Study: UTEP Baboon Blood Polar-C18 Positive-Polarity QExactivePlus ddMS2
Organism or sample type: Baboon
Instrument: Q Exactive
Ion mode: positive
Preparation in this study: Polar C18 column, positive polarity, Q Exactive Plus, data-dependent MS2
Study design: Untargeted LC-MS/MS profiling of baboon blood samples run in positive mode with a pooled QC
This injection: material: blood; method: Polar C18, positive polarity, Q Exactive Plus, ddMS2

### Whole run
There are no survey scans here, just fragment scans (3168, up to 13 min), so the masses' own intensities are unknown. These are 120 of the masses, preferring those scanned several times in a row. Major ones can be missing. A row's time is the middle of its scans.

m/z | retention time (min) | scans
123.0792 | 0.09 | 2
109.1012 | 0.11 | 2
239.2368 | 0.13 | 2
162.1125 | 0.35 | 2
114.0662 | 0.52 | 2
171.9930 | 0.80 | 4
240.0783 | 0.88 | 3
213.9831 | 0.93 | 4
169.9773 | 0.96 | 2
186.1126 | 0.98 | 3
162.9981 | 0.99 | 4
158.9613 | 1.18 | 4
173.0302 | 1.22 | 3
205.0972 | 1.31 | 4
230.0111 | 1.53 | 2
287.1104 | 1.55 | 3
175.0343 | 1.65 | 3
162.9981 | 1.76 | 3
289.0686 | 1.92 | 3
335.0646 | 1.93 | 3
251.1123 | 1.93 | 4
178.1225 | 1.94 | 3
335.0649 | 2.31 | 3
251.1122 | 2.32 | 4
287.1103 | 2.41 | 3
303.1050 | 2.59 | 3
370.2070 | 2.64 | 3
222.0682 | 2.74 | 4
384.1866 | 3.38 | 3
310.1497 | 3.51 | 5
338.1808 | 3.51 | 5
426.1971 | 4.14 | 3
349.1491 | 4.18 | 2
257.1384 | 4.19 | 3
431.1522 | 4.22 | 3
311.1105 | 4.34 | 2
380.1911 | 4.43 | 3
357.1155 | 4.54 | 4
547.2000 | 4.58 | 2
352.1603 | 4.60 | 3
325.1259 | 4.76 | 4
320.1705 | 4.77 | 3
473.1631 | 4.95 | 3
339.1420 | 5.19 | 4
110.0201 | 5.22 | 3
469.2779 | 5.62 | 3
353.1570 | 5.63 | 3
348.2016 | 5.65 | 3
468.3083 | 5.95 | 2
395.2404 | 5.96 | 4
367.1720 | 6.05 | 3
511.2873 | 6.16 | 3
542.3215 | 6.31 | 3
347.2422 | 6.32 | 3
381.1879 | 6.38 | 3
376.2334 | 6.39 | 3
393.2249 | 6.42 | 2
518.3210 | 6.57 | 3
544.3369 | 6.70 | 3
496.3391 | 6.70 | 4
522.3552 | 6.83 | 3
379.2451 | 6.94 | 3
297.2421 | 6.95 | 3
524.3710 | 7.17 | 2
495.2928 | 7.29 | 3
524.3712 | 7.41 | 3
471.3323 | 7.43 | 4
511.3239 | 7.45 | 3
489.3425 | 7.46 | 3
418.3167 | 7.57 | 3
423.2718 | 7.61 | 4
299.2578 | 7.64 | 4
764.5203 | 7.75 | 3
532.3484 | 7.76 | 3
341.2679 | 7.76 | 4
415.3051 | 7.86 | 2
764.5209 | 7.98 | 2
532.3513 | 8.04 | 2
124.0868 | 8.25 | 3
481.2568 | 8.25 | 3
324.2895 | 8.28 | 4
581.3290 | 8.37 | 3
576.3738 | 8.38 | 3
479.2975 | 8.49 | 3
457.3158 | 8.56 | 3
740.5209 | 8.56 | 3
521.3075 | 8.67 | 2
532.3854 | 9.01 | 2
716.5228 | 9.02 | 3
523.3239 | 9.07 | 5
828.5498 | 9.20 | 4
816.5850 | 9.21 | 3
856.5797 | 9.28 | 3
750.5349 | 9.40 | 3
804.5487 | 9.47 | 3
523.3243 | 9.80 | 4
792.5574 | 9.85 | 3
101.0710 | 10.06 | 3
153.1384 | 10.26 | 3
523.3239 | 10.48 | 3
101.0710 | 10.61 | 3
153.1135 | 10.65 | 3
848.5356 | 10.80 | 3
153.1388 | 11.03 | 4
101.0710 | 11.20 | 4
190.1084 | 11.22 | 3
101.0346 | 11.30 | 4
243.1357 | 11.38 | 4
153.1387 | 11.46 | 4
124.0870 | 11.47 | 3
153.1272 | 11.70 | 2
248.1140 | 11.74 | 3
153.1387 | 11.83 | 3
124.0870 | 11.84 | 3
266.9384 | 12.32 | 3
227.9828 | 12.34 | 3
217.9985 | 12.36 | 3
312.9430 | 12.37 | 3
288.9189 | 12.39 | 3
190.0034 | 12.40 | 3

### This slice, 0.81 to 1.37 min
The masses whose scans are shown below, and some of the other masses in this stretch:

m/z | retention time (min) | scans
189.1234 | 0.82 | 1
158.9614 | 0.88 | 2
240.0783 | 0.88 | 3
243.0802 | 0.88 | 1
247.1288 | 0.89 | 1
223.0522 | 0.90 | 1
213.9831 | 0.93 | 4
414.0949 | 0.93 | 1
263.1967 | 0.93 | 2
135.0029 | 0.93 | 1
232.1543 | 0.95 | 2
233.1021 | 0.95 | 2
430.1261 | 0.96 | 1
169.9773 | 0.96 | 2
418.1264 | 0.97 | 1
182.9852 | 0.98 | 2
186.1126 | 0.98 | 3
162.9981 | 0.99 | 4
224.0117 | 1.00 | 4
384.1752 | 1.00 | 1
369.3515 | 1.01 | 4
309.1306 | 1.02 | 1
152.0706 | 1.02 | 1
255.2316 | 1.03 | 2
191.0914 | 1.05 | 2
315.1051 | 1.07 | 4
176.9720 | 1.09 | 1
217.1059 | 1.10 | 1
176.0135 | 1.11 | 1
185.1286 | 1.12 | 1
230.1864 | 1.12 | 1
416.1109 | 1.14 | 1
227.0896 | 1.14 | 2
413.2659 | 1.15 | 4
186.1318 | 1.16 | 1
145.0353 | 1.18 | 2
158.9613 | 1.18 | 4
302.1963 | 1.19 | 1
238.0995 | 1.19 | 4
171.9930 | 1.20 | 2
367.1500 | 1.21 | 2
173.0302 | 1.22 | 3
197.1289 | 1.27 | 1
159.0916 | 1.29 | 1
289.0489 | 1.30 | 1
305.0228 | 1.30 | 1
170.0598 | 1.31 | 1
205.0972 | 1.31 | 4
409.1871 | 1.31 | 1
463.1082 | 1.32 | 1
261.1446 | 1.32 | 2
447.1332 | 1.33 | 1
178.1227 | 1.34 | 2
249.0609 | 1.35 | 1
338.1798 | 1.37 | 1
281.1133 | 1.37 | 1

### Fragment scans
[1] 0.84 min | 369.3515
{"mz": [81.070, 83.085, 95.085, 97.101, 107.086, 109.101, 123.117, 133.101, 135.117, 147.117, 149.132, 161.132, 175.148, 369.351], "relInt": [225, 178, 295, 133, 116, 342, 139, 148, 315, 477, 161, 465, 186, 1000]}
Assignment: Ion formula C27H45+; adduct and structure open. Class: Steroids and steroid derivatives.
Peaks:
81.070: C6H9+
83.085: C6H11+
95.085: C7H11+
97.101: C7H13+
107.086: C8H11+
109.101: C8H13+
123.117: C9H15+
133.101: C10H13+
135.117: C10H15+
147.117: C11H15+
149.132: C11H17+
161.132: C12H17+
175.148: C13H19+
369.351: C27H45+ precursor

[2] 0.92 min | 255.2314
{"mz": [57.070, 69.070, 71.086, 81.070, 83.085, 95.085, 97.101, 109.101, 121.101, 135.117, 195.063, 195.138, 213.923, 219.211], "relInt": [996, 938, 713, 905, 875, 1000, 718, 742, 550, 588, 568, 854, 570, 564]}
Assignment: Ion formula C16H31O2+; adduct and structure open. Class: Fatty Acyls.
Peaks:
57.070: C4H9+
69.070: C5H9+
71.086: C5H11+
81.070: C6H9+
83.085: C6H11+
95.085: C7H11+
97.101: C7H13+
109.101: C8H13+
121.101: C9H13+
135.117: C10H15+
219.211: C16H27+ loss of 2 H2O

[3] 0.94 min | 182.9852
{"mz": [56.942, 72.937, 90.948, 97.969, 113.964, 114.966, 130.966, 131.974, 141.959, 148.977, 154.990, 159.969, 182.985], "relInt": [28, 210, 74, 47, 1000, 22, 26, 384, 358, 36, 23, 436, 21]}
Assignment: Likely inorganic or metal-containing ion.

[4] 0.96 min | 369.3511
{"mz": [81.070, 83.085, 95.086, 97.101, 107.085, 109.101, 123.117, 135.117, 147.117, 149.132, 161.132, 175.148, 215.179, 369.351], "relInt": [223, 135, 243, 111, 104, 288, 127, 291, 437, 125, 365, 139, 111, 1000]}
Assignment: Ion formula C27H45+; adduct and structure open. Class: Steroids and steroid derivatives.
Peaks:
81.070: C6H9+
83.085: C6H11+
95.086: C7H11+
97.101: C7H13+
107.085: C8H11+
109.101: C8H13+
123.117: C9H15+
135.117: C10H15+
147.117: C11H15+
149.132: C11H17+
161.132: C12H17+
175.148: C13H19+
215.179: C16H23+
369.351: C27H45+ precursor

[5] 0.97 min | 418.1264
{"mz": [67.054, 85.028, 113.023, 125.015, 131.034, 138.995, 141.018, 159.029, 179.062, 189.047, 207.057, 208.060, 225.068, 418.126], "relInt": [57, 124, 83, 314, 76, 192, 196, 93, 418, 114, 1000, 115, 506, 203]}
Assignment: Likely formula C18H21ClO8 ([M+NH4]+, ion C18H25ClNO8+). Class: Organooxygen compounds.
Peaks:
67.054: C5H7+
85.028: C4H5O2+
113.023: C5H5O3+
125.015: C7H6Cl+
131.034: C5H7O4+
138.995: C7H4ClO+
141.018: C6H5O4+
159.029: C6H7O5+
179.062: C11H12Cl+
189.047: C12H10Cl+
207.057: C12H12ClO+
225.068: C12H14ClO2+
418.126: C18H25ClNO8+ precursor
Candidates for C18H21ClO8 [M+NH4]+, with the chance of each:
O=C(O)C1OC(OC2(c3ccccc3Cl)CCCCC2=O)C(O)C(O)C1O (in silico), p=18%
none of these, p=82%

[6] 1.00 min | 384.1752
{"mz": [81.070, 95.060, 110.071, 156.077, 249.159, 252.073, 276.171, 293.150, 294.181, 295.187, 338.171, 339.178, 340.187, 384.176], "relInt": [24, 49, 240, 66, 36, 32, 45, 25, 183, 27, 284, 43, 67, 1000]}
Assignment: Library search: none. Candidate ion formulas, none certain: C17H26N3O7+, score 0.36. Neutral losses: CH2O2 to 338.171. Low-mass fragments fit 156.077 C6H10N3O2+, 110.071 C5H8N3+, 95.060 C5H7N2+, 81.070 C6H9+. Commonly read as 110.071 (histidine immonium), though other structures fit.

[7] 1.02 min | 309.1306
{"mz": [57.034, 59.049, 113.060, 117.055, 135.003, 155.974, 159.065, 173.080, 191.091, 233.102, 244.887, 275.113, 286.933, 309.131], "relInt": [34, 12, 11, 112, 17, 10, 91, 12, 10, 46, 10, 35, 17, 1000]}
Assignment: Tentatively C=C(C)C(=O)OCCOCCOCCOC(=O)C(=C)C (C14H22O6, [M+Na]+). Another ion of the same compound would help confirm this.
Peaks:
57.034: C3H5O+
59.049: C3H7O+
113.060: C6H9O2+
117.055: C5H9O3+
159.065: C7H11O4+
173.080: C8H13O4+
191.091: C8H15O5+
233.102: C10H17O6+ loss of C4H5Na
309.131: C14H22NaO6+ precursor

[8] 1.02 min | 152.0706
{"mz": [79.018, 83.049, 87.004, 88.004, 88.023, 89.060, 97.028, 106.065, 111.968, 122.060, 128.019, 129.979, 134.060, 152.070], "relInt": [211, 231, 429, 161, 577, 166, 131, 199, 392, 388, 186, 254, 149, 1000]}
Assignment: Best ion formula, uncertain: C8H10NO2+.

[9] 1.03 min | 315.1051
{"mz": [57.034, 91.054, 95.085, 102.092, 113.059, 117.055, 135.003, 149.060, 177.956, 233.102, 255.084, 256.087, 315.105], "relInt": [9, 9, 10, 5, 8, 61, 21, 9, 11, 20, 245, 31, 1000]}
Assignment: Likely formula C12H20O8 ([M+Na]+, ion C12H20NaO8+). Class: Glycerolipids.
Peaks:
95.085: C7H11+
117.055: C5H9O3+
233.102: C10H17O6+ loss of C2H3NaO2
255.084: C10H16NaO6+ loss of C2H4O2
315.105: C12H20NaO8+ precursor
Candidates for C12H20O8 [M+Na]+, with the chance of each:
[3-(2,3-diacetyloxypropoxy)-2-hydroxypropyl] acetate, CC(=O)OCC(O)COCC(COC(C)=O)OC(C)=O, p=33%
CC(=O)OCC(COCC(CO)OC(C)=O)OC(C)=O, p=16%
[2-(2,3-diacetyloxypropoxy)-3-hydroxypropyl] acetate, CC(=O)OCC(CO)OCC(COC(C)=O)OC(C)=O, p=9%
[3-acetyloxy-2-(2-acetyloxy-1-methoxyethoxy)propyl] acetate, COC(COC(C)=O)OC(COC(C)=O)COC(C)=O, p=3%
none of these, p=39%

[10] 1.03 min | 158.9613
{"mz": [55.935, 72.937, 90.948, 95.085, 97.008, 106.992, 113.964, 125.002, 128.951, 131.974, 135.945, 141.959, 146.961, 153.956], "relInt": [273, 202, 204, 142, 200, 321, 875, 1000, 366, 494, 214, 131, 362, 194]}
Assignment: Likely salt cluster ion.

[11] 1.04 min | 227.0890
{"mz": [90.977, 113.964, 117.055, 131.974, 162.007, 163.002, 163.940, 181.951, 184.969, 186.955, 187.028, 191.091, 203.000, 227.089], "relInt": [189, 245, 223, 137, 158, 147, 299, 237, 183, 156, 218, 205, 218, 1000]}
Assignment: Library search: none. Formula: undetermined. Low-mass fragments fit 117.055 C5H9O3+.

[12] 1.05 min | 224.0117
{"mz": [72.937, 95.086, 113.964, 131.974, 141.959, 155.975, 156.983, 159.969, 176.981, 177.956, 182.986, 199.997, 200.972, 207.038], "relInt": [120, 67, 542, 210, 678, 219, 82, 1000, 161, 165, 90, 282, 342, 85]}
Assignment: Likely inorganic or metal-containing ion.

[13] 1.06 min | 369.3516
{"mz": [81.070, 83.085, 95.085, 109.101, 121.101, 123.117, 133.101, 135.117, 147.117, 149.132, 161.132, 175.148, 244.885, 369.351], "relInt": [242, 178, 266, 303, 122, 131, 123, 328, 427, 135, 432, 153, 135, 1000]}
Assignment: Formula only (level 4): ion C27H45+; adduct uncertain.
Peaks:
81.070: C6H9+
83.085: C6H11+
95.085: C7H11+
109.101: C8H13+
121.101: C9H13+
123.117: C9H15+
133.101: C10H13+
135.117: C10H15+
147.117: C11H15+
149.132: C11H17+
161.132: C12H17+
175.148: C13H19+
369.351: C27H45+ precursor

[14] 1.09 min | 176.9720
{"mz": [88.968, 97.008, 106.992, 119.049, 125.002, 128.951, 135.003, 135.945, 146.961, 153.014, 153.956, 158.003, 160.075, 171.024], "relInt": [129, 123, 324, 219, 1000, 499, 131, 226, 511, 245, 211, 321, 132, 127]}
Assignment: Likely inorganic or metal-containing ion.

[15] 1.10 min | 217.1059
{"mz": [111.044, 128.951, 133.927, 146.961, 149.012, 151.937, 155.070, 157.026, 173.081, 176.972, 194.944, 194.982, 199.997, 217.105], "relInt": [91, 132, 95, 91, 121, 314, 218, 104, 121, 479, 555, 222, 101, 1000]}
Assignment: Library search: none. Formula: undetermined. Low-mass fragments fit 173.081 C8H13O4+, 155.070 C8H11O3+, 111.044 C6H7O2+.

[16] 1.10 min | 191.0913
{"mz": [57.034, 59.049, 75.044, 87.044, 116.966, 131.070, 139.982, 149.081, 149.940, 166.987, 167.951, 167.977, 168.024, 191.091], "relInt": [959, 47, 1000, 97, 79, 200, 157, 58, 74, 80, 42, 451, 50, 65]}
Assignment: Likely formula C8H14O5 ([M+H]+, ion C8H15O5+).
Peaks:
57.034: C3H5O+
59.049: C3H7O+
75.044: C3H7O2+
87.044: C4H7O2+
131.070: C6H11O3+ loss of C2H4O2
149.081: C6H13O4+ loss of C2H2O
191.091: C8H15O5+ precursor

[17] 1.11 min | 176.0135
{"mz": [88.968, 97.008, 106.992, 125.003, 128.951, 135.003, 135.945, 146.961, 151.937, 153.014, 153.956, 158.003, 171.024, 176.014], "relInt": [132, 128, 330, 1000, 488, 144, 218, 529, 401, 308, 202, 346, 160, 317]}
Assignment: Probably not a sample metabolite as such: iron adduct ion, FeC5H12O3+.

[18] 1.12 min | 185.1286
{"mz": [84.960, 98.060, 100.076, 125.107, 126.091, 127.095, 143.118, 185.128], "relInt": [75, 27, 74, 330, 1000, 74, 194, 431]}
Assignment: Ion formula C9H17N2O2+; adduct and structure open.
Peaks:
100.076: C5H10NO+ loss of C4H7NO
125.107: C7H13N2+ loss of C2H4O2
126.091: C7H12NO+ loss of C2H5NO
143.118: C7H15N2O+ loss of C2H2O
185.128: C9H17N2O2+ precursor

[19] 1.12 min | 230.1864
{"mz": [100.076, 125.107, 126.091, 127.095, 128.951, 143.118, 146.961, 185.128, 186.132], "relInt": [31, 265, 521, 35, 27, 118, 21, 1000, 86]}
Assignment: Ion formula C11H24N3O2+; adduct and structure open. Class: Carboxylic acids and derivatives.
Peaks:
125.107: C7H13N2+
126.091: C7H12NO+
143.118: C7H15N2O+ loss of C4H9NO
185.128: C9H17N2O2+ loss of C2H7N

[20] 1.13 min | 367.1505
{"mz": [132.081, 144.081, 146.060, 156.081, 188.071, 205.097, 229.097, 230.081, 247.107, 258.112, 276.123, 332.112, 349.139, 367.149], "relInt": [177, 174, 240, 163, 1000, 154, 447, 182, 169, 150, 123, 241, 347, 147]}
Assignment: Level 3: C17H22N2O7 | [M+H]+ | 1-beta-D-Glucopyranosyl-L-tryptophan or isomer | n1(C2OC(CO)C(O)C(O)C2O)cc(CC(N)C(=O)O)c2ccccc21. Compound class: Nucleosides, nucleotides, and analogues > Nucleoside and nucleotide analogues.
Peaks:
132.081: C9H10N+
144.081: C10H10N+
146.060: C9H8NO+
156.081: C11H10N+
188.071: C11H10NO2+
229.097: C13H13N2O2+
230.081: C13H12NO3+
258.112: C15H16NO3+
276.123: C15H18NO4+ loss of C2H5NO3
332.112: C17H18NO6+ loss of H2O + NH3
367.149: C17H23N2O7+ precursor

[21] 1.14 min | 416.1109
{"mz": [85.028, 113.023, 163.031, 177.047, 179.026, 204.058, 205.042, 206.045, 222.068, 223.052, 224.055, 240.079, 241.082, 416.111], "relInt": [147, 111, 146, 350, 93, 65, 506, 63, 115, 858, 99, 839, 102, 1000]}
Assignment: Best ion formula, uncertain: C18H23ClNO8+.
Peaks:
85.028: C4H5O2+
113.023: C5H5O3+
163.031: C10H8Cl+
177.047: C11H10Cl+
179.026: C10H8ClO+
204.058: C12H11ClN+
205.042: C12H10ClO+
222.068: C12H13ClNO+
223.052: C12H12ClO2+
240.079: C12H15ClNO2+
416.111: C18H23ClNO8+ precursor
Candidates for C18H22ClNO8 [M+H]+, with the chance of each:
NC1(c2ccccc2Cl)CCCC(OC2OC(C(=O)O)C(O)C(O)C2O)C1=O (in silico), p=14%
none of these, p=86%

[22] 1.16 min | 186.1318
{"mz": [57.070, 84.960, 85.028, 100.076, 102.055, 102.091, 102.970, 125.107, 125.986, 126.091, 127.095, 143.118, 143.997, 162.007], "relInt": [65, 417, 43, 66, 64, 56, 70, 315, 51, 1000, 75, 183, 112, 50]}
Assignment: Likely formula C9H16N2O2 ([M+H]+, ion C9H17N2O2+). The selected precursor is its M+1 isotope peak.

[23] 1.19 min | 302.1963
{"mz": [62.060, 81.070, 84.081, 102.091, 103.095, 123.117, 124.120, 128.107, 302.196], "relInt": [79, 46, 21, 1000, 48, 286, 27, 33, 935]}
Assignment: Tentatively CC1(C)CC(OC(=O)CCC(=O)O)CC(C)(C)N1CCO (C15H27NO5, [M+H]+).
Peaks:
62.060: C2H8NO+
81.070: C6H9+
102.091: C5H12NO+
123.117: C9H15+
302.196: C15H28NO5+ precursor
Candidates for C15H27NO5 [M+H]+, with the chance of each:
CC1(C)CC(OC(=O)CCC(=O)O)CC(C)(C)N1CCO, p=66%
CC1(C)CC(O)CC(C)(C)N1CCOC(=O)CCC(=O)O, p=5%
CCON1C(C)(C)CC(OC(=O)CCC(=O)O)CC1(C)C, p=4%
CC(O)N1C(C)(C)CC(OC(=O)CCC(=O)O)CC1(C)C, p=3%
none of these, p=22%

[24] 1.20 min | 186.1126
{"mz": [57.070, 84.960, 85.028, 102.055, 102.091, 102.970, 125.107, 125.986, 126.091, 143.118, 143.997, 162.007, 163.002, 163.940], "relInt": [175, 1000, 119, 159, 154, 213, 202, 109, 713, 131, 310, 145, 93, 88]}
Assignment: Best ion formula, uncertain: C9H16NO3+. A better scan would help confirm this. Much of the strong signal is not assigned to this ion.

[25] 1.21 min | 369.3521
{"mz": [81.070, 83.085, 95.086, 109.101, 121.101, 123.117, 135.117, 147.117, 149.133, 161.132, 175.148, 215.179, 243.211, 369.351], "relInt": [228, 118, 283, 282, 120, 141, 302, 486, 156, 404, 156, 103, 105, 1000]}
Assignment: Ion formula C27H45+; adduct and structure open. Class: Steroids and steroid derivatives.
Peaks:
81.070: C6H9+
83.085: C6H11+
95.086: C7H11+
109.101: C8H13+
121.101: C9H13+
123.117: C9H15+
135.117: C10H15+
147.117: C11H15+
149.133: C11H17+
161.132: C12H17+
175.148: C13H19+
215.179: C16H23+
243.211: C18H27+
369.351: C27H45+ precursor

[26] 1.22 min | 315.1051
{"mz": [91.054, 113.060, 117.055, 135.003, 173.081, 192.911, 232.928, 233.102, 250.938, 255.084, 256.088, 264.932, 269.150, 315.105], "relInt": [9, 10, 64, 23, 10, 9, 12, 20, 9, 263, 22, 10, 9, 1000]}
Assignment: Likely formula C12H20O8 ([M+Na]+, ion C12H20NaO8+). Class: Glycerolipids.
Peaks:
117.055: C5H9O3+
233.102: C10H17O6+ loss of C2H3NaO2
255.084: C10H16NaO6+ loss of C2H4O2
315.105: C12H20NaO8+ precursor

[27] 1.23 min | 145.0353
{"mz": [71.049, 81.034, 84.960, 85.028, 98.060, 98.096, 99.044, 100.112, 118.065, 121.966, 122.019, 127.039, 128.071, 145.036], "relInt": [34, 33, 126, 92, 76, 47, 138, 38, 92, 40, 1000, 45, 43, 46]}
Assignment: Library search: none. Formula: undetermined. Low-mass fragments fit 99.044 C5H7O2+, 85.028 C4H5O2+.

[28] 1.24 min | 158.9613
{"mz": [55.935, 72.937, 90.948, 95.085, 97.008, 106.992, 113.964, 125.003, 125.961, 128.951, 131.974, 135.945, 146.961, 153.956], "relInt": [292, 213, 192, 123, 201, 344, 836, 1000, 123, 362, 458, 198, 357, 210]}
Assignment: Likely salt cluster ion.

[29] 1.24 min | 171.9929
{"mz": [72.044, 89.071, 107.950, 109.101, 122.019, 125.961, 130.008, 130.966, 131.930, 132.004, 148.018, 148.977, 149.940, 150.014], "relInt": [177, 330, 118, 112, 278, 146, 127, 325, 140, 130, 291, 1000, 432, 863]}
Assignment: Likely inorganic or metal-containing ion.

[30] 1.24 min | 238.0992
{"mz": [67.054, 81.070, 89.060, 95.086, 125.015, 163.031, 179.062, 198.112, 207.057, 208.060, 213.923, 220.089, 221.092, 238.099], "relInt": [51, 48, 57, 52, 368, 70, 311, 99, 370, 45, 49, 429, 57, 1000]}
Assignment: Likely Ketamine, CNC1(c2ccccc2Cl)CCCCC1=O (C13H16ClNO, [M+H]+). Class: Benzene and substituted derivatives.
Peaks:
67.054: C5H7+
81.070: C6H9+
95.086: C7H11+
125.015: C7H6Cl+ chlorobenzyl
163.031: C10H8Cl+ loss of C3H9NO
179.062: C11H12Cl+ loss of C2H5NO
207.057: C12H12ClO+ loss of CH5N
220.089: C13H15ClN+ loss of H2O
238.099: C13H17ClNO+ precursor
Candidates for C13H16ClNO [M+H]+, with the chance of each:
Ketamine, CNC1(c2ccccc2Cl)CCCCC1=O, p=80%
1-(2-Chloro-N-methylbenzimidoyl)cyclopentanol, CN=C(c1ccccc1Cl)C1(O)CCCC1, p=5%
1-(2-chlorophenyl)-2-methyliminocyclohexan-1-ol, CN=C1CCCCC1(O)c1ccccc1Cl, p=4%
none of these, p=11%

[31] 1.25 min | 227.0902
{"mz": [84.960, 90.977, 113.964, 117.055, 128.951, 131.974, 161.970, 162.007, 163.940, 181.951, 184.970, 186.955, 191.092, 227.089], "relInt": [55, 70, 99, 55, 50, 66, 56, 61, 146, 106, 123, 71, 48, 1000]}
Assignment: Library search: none. Formula: undetermined. Low-mass fragments fit 117.055 C5H9O3+.

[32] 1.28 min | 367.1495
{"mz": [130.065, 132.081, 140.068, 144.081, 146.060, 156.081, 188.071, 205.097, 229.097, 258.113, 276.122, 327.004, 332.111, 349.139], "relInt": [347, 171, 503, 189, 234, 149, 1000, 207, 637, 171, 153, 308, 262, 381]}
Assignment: Likely 1-beta-D-Glucopyranosyl-L-tryptophan, NC(Cc1cn(C2OC(CO)C(O)C(O)C2O)c2ccccc12)C(=O)O or a close isomer (C17H22N2O7, [M+H]+).
Peaks:
130.065: C9H8N+
132.081: C9H10N+
144.081: C10H10N+
146.060: C9H8NO+
156.081: C11H10N+
188.071: C11H10NO2+
205.097: C11H13N2O2+
229.097: C13H13N2O2+
258.113: C15H16NO3+
276.122: C15H18NO4+ loss of C2H5NO3
349.139: C17H21N2O6+ loss of H2O

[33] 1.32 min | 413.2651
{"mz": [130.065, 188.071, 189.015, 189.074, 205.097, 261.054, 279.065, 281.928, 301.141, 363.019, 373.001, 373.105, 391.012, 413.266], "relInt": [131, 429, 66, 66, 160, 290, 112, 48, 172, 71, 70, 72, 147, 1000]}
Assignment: Best ion formula, uncertain: C24H38NaO4+. A better scan would help confirm this.

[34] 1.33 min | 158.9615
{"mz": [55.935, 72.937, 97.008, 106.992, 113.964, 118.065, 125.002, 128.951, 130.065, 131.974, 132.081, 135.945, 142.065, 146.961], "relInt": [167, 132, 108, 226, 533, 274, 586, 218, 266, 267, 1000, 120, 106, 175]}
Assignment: Likely salt cluster ion.

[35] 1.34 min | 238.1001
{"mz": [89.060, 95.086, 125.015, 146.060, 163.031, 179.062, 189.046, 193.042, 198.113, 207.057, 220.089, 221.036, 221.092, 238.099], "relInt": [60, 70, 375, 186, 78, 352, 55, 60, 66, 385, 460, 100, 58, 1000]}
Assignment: Likely Ketamine, CNC1(c2ccccc2Cl)CCCCC1=O (C13H16ClNO, [M+H]+). Class: Benzene and substituted derivatives.
Peaks:
95.086: C7H11+
125.015: C7H6Cl+ chlorobenzyl
146.060: C9H8NO+ loss of C4H9Cl
163.031: C10H8Cl+ loss of C3H9NO
179.062: C11H12Cl+ loss of C2H5NO
189.046: C12H10Cl+
193.042: C11H10ClO+ loss of C2H7N
207.057: C12H12ClO+ loss of CH5N
220.089: C13H15ClN+ loss of H2O
238.099: C13H17ClNO+ precursor
Candidates for C13H16ClNO [M+H]+, with the chance of each:
Ketamine, CNC1(c2ccccc2Cl)CCCCC1=O, p=79%
1-(2-Chloro-N-methylbenzimidoyl)cyclopentanol, CN=C(c1ccccc1Cl)C1(O)CCCC1, p=5%
1-(2-chlorophenyl)-2-methyliminocyclohexan-1-ol, CN=C1CCCCC1(O)c1ccccc1Cl, p=4%
none of these, p=12%

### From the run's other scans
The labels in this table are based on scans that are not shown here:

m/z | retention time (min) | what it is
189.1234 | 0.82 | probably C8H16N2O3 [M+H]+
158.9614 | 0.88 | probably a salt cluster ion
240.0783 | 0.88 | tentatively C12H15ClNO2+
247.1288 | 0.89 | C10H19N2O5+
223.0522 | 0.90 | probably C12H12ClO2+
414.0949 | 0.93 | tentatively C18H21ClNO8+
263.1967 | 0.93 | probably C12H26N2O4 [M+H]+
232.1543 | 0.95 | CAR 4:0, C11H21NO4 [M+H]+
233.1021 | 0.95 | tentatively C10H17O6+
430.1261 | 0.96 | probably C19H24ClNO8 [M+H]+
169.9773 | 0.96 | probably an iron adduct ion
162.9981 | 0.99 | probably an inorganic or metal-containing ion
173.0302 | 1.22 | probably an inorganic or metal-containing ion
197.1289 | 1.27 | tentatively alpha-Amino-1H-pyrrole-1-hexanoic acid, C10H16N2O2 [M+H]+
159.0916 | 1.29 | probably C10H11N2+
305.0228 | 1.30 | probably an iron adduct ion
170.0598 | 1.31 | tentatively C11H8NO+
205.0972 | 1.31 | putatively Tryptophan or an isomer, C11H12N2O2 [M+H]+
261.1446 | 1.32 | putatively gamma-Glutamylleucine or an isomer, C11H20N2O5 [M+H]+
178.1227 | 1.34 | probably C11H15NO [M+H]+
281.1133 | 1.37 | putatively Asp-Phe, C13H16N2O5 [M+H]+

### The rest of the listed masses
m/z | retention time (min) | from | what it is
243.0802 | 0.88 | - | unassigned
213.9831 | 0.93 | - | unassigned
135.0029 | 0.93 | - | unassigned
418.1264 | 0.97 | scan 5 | probably C18H21ClO8 [M+NH4]+
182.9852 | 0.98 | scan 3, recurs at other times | probably an inorganic or metal-containing ion (perhaps background, or a peak's tail)
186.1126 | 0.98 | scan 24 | tentatively C9H16NO3+ (the spectrum may be mixed)
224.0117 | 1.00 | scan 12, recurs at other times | probably an inorganic or metal-containing ion (perhaps background, or a peak's tail)
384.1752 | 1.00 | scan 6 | unassigned
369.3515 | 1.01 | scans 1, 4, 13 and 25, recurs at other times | C27H45+ (perhaps background, or a peak's tail)
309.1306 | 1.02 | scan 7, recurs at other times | tentatively C=C(C)C(=O)OCCOCCOCCOC(=O)C(=C)C, C14H22O6 [M+Na]+, usually a lab contaminant (perhaps background, or a peak's tail)
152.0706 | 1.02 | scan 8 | tentatively C8H10NO2+
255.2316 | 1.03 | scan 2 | C16H31O2+
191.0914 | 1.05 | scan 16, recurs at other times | probably C8H14O5 [M+H]+ (perhaps background, or a peak's tail)
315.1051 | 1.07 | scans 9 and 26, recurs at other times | probably C12H20O8 [M+Na]+ (perhaps background, or a peak's tail)
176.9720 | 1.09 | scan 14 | probably an inorganic or metal-containing ion
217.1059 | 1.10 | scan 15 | unassigned
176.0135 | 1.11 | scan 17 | probably an iron adduct ion
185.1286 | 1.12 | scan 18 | C9H17N2O2+
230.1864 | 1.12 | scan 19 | C11H24N3O2+
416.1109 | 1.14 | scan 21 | tentatively C18H23ClNO8+
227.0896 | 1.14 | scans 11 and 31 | unassigned
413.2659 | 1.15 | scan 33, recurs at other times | tentatively C24H38NaO4+ (perhaps background, or a peak's tail)
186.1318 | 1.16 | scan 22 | perhaps an isotope peak of C9H17N2O2+
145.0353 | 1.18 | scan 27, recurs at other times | unassigned (perhaps background, or a peak's tail)
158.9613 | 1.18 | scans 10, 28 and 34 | probably a salt cluster ion
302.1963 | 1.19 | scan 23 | tentatively CC1(C)CC(OC(=O)CCC(=O)O)CC(C)(C)N1CCO, C15H27NO5 [M+H]+, usually a lab contaminant
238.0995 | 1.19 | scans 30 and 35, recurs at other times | likely Ketamine, C13H16ClNO [M+H]+ (perhaps background, or a peak's tail)
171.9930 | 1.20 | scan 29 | probably an inorganic or metal-containing ion
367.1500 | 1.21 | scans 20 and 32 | likely 1-beta-D-Glucopyranosyl-L-tryptophan or an isomer, C17H22N2O7 [M+H]+
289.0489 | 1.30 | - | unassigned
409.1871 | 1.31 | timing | probably [2M+H]+ of the molecule that gives 205.0972 (putatively Tryptophan or an isomer)
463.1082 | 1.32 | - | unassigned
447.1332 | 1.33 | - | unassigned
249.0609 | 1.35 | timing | probably [M+2Na-H]+ of the molecule that gives 205.0972 (putatively Tryptophan or an isomer)
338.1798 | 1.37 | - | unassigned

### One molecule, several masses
- At 1.31 min, 3 masses probably come from one molecule, putatively Tryptophan or an isomer (C11H12N2O2): 205.0972 [M+H]+, 249.0609 [M+2Na-H]+ and 409.1871 [2M+H]+.